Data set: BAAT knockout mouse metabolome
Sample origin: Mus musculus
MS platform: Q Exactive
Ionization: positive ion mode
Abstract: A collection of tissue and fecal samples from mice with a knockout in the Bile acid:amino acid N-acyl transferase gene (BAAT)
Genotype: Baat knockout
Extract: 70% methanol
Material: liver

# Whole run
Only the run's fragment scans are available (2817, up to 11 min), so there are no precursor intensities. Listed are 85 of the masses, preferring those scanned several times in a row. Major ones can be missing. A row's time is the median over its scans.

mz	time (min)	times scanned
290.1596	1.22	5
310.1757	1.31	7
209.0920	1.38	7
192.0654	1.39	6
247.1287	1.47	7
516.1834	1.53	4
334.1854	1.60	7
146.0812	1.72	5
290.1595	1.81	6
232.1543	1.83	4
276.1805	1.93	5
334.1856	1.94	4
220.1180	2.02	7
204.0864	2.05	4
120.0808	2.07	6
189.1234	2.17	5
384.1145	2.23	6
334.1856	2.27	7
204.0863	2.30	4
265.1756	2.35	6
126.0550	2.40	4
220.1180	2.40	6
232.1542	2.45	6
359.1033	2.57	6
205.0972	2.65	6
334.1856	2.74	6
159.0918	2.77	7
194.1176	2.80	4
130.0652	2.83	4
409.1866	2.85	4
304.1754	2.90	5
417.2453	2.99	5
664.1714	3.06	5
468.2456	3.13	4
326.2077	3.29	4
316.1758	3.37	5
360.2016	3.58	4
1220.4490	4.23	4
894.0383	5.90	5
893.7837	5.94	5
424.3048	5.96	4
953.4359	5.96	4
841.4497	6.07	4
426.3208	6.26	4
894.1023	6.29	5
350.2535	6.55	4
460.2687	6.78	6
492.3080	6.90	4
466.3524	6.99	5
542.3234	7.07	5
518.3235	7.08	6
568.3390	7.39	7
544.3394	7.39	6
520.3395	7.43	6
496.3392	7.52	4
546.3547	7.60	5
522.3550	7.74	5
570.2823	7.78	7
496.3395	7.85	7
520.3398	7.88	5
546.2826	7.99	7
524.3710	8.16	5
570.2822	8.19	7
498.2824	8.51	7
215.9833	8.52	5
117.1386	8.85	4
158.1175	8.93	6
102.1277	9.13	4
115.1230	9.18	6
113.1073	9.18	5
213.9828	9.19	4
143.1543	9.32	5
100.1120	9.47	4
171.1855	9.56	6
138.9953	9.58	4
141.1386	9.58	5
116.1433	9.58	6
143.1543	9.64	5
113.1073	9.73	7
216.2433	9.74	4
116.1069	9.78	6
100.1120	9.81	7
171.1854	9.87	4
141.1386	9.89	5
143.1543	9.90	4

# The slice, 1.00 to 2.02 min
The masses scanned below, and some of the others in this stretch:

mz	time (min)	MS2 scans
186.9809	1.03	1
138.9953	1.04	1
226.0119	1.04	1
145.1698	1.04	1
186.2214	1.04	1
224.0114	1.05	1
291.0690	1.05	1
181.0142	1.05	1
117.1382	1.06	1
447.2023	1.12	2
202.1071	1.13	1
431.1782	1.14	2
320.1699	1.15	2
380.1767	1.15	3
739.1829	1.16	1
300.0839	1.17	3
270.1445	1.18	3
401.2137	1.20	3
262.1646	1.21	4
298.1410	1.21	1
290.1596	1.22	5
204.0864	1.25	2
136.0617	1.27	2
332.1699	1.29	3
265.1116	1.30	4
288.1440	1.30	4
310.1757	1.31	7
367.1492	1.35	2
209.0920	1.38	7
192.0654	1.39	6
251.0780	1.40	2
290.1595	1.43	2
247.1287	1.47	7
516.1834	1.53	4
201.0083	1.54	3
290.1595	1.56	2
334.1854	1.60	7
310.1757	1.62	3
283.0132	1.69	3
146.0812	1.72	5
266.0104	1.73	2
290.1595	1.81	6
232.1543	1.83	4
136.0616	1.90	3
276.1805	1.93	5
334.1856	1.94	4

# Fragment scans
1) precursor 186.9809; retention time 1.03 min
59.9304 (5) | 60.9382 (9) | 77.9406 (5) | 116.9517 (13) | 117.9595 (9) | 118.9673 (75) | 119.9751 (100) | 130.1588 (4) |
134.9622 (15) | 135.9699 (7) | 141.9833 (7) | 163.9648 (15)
Reads as inorganic or metal-containing ion.

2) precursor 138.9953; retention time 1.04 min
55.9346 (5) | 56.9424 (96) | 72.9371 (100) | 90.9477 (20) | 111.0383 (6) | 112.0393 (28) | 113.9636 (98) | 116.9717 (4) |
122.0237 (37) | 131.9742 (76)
Reads as inorganic or metal-containing ion.

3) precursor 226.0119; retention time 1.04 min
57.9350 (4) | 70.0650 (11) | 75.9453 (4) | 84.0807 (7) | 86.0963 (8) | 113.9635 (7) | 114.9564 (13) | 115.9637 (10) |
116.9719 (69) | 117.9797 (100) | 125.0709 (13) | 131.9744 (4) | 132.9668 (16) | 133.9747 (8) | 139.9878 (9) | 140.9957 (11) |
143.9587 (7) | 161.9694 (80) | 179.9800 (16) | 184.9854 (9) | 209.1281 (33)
Reads as inorganic or metal-containing ion. A better scan would help confirm this.

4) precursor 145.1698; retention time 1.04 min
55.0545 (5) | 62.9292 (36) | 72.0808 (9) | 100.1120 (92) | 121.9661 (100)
Fragment formulas: 100.1120 C6H14N+, 72.0808 C4H10N+, 55.0545 C4H7+. Likely formula C8H20N2 ([M+H]+, ion C8H21N2+). Some main peaks are unassigned, so the spectrum may be mixed.

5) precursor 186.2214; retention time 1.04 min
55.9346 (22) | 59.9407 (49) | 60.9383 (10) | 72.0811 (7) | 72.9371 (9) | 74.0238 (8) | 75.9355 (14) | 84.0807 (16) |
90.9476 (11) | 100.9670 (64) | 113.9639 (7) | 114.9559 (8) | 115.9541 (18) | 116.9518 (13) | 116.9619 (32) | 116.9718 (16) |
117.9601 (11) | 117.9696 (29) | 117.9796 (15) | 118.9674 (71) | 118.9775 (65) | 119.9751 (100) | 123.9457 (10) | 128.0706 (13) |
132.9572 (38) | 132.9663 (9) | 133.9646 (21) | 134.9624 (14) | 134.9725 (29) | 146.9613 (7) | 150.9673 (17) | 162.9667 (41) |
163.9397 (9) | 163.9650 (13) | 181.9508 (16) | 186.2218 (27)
Ion formula C12H28N+; adduct and structure open. Some main peaks are unassigned, so the spectrum may be mixed.

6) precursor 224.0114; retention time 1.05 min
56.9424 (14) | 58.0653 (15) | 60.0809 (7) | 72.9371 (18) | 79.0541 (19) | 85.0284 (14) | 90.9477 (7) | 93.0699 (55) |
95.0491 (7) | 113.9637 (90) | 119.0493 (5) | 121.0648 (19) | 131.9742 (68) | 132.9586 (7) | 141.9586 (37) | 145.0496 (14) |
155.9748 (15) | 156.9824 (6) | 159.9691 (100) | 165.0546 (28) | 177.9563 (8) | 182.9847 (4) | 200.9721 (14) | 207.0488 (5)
Reads as inorganic or metal-containing ion. A better scan would help confirm this.

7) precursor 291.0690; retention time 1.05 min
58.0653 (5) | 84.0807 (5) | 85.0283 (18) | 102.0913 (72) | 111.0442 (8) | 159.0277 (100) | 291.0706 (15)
Assigned ions: 159.0277 C5H4N4NaO+, 111.0442 C6H7O2+, 85.0283 C4H5O2+. Likely Inosine, O=c1nc[nH]c2c1ncn2C1OC(CO)C(O)C1O (C10H12N4O5, [M+Na]+).
Possible structures for C10H12N4O5 [M+Na]+ (probability): Inosine, O=c1nc[nH]c2c1ncn2C1OC(CO)C(O)C1O: 82% | something else: 18%

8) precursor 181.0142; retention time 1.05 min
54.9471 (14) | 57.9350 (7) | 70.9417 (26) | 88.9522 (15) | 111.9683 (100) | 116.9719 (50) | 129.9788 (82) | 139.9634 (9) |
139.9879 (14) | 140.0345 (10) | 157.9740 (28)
Reads as inorganic or metal-containing ion.

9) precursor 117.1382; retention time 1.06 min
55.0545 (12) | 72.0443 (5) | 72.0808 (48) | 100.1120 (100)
Fragment formulas: 100.1120 C6H14N+, 72.0808 C4H10N+, 55.0545 C4H7+. Likely formula C6H16N2 ([M+H]+, ion C6H17N2+).

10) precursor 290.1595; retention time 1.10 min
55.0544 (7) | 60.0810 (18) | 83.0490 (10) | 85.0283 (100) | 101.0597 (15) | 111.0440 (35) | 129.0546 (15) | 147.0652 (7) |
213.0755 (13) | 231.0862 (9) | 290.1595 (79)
Fragments: 111.0440 C6H7O2+, 85.0283 C4H5O2+, 60.0810 C3H10N+. C13H23NO6, seen as [M+H]+: CAR 6:1;O2. Only the carbons, unsaturation and extra oxygens of the chain are known.

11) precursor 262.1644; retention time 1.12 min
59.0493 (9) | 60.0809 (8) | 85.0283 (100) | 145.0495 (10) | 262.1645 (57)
Peaks explained: 145.0495 C6H9O4+, 85.0283 C4H5O2+, 60.0809 C3H10N+, 59.0493 C3H7O+. CAR 5:0;O, C12H23NO5, [M+H]+; acylcarnitine by its class-specific fragments.

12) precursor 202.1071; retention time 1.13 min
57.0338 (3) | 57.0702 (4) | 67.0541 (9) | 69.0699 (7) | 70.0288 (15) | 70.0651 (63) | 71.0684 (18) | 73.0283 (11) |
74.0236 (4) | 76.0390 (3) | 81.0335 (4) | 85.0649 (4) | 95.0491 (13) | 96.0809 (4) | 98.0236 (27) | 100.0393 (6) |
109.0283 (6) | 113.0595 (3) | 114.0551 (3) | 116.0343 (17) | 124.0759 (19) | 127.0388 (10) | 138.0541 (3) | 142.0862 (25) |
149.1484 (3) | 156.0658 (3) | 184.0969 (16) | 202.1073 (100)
Ion formula C9H16NO4+; adduct and structure open.

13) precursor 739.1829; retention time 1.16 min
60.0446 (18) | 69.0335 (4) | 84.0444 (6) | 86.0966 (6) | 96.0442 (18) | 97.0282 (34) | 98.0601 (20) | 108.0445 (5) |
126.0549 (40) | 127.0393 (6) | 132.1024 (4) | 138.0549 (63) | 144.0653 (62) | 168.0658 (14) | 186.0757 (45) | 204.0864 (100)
Ranked ion formulas (unconfirmed): C31H35N2O19+ 0.62. Fragments with one fitting formula: 144.0653 C6H10NO3+, 138.0549 C7H8NO2+, 126.0549 C6H8NO2+, 98.0601 C5H8NO+, 97.0282 C5H5O2+.

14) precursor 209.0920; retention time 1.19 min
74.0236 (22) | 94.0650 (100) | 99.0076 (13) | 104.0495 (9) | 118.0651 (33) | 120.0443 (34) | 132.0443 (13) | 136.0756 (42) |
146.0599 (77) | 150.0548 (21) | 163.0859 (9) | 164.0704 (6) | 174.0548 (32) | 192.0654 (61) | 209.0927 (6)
Level 2: Kynurenine | C10H12N2O3 | [M+H]+ | Nc1ccccc1C(=O)CC(N)C(=O)O

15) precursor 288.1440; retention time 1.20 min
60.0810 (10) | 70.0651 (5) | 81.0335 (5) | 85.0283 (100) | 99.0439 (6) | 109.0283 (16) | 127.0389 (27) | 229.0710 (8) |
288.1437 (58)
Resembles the [M]+ spectrum of CAR 5:1 (m/z 244.1543); the precursor differs by +CO2. That gives C13H22NO6+. Likely change: a carboxyl group added. The link is tentative.

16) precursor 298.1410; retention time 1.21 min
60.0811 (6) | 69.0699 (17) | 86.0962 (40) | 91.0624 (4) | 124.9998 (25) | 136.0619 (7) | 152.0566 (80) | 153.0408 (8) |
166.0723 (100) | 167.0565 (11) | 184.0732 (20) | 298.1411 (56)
Fragments with one fitting formula: 166.0723 C6H8N5O+, 86.0962 C5H12N+, 69.0699 C5H9+, 60.0811 C3H10N+.

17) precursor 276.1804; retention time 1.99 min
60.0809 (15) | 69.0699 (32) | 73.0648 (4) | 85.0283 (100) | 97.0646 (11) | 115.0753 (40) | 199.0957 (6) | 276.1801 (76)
Fragments are those of a acylcarnitine. Mass fits CAR 6:0;O, C13H25NO5, as [M+H]+.

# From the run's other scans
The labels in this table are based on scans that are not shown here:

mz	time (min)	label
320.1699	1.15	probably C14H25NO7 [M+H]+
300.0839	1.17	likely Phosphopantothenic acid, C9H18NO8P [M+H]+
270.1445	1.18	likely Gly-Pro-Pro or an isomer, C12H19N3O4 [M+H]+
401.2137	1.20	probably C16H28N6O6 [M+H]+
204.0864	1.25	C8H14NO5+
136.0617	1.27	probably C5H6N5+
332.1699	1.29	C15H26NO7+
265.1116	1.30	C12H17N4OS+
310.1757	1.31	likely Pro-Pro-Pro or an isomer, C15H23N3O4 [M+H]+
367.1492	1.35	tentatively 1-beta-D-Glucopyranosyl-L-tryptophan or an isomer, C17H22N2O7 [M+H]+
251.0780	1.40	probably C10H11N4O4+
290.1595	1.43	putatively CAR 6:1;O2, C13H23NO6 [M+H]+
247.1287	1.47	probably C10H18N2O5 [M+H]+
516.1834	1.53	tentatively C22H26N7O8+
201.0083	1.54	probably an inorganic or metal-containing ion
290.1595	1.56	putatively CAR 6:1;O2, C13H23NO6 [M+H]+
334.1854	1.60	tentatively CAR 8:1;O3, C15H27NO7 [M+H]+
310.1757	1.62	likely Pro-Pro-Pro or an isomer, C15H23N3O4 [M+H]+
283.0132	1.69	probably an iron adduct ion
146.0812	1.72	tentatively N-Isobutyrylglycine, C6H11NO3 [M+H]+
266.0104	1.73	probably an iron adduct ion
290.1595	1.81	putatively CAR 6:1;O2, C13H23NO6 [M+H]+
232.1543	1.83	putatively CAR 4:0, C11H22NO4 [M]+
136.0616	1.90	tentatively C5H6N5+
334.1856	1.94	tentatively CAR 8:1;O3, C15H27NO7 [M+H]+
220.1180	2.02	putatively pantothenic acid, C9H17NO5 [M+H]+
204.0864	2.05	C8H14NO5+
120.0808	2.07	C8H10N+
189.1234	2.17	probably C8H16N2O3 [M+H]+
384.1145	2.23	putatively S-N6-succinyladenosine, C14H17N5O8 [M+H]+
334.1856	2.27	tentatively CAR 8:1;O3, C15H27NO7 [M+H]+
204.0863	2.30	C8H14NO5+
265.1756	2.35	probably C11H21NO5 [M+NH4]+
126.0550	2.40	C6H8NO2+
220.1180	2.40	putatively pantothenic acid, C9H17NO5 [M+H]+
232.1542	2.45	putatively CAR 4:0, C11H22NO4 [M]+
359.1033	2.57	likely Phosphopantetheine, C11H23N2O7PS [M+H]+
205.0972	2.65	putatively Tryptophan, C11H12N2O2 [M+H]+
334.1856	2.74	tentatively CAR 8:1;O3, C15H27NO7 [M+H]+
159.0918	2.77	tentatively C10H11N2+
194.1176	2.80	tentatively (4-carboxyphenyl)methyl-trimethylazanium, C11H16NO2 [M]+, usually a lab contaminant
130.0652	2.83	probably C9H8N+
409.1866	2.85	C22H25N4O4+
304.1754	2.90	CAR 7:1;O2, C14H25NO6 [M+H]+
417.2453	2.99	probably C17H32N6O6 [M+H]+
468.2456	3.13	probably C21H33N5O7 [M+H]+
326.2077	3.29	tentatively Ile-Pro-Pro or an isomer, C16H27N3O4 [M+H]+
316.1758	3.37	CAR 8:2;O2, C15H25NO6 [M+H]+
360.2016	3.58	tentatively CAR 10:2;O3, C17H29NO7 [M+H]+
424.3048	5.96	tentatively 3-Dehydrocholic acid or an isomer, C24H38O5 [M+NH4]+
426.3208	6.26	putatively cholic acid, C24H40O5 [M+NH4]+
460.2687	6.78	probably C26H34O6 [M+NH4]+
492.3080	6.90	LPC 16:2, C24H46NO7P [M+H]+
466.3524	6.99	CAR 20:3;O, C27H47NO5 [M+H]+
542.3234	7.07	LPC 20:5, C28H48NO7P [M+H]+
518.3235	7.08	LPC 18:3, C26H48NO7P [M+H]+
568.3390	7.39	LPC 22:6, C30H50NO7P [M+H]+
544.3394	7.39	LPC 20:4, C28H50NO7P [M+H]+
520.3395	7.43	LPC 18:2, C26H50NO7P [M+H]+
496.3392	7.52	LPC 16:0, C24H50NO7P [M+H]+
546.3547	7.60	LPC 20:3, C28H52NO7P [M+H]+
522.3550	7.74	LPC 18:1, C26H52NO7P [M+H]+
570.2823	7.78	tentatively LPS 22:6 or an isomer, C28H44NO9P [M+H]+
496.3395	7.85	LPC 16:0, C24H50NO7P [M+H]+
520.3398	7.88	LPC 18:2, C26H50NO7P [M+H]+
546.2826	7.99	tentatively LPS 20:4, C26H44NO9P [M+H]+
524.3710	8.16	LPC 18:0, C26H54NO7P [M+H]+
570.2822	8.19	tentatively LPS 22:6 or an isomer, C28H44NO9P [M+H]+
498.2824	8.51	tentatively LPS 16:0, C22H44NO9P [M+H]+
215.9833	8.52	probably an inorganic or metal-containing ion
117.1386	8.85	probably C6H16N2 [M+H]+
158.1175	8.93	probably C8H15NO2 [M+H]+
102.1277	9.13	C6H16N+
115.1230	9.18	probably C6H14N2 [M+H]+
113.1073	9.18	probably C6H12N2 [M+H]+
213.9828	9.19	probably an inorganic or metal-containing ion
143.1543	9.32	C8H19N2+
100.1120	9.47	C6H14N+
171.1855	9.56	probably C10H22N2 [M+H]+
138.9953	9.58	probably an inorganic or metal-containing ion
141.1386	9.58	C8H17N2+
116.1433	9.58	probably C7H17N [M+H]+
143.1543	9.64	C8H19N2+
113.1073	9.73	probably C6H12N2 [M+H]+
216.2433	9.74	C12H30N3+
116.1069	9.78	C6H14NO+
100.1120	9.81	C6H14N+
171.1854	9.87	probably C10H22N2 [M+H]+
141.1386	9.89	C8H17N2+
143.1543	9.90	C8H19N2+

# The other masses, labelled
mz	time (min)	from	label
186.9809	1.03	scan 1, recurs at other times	probably an inorganic or metal-containing ion (perhaps background, or a peak's tail)
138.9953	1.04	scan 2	probably an inorganic or metal-containing ion
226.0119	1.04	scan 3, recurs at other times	probably an inorganic or metal-containing ion (perhaps background, or a peak's tail)
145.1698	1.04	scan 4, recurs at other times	probably C8H20N2 [M+H]+ (the spectrum may be mixed) (perhaps background, or a peak's tail)
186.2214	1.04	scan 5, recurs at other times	probably C12H28N+ (the spectrum may be mixed) (perhaps background, or a peak's tail)
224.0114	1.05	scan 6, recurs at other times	probably an inorganic or metal-containing ion (perhaps background, or a peak's tail)
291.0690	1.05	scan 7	likely Inosine, C10H12N4O5 [M+Na]+
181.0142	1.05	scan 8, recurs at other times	probably an inorganic or metal-containing ion (perhaps background, or a peak's tail)
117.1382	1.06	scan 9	probably C6H16N2 [M+H]+
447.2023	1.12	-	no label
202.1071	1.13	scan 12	C9H16NO4+
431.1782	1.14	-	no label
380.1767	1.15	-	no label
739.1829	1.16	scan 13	no label
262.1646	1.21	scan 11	CAR 5:0;O, C12H23NO5 [M+H]+
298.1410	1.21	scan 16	no label
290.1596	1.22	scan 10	putatively CAR 6:1;O2, C13H23NO6 [M+H]+
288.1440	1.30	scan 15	C13H22NO6+
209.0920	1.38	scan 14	putatively Kynurenine, C10H12N2O3 [M+H]+
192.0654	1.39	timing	probably [M+H-NH3]+ of the molecule that gives 209.0920 (putatively Kynurenine)
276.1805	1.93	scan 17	CAR 6:0;O, C13H25NO5 [M+H]+
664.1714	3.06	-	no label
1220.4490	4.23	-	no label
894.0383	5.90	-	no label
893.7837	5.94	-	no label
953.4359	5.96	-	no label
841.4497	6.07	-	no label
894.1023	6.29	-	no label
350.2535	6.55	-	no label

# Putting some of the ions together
- At 1.38 min, 2 masses probably come from one molecule, putatively Kynurenine (C10H12N2O3): 209.0920 [M+H]+ and 192.0654 [M+H-NH3]+.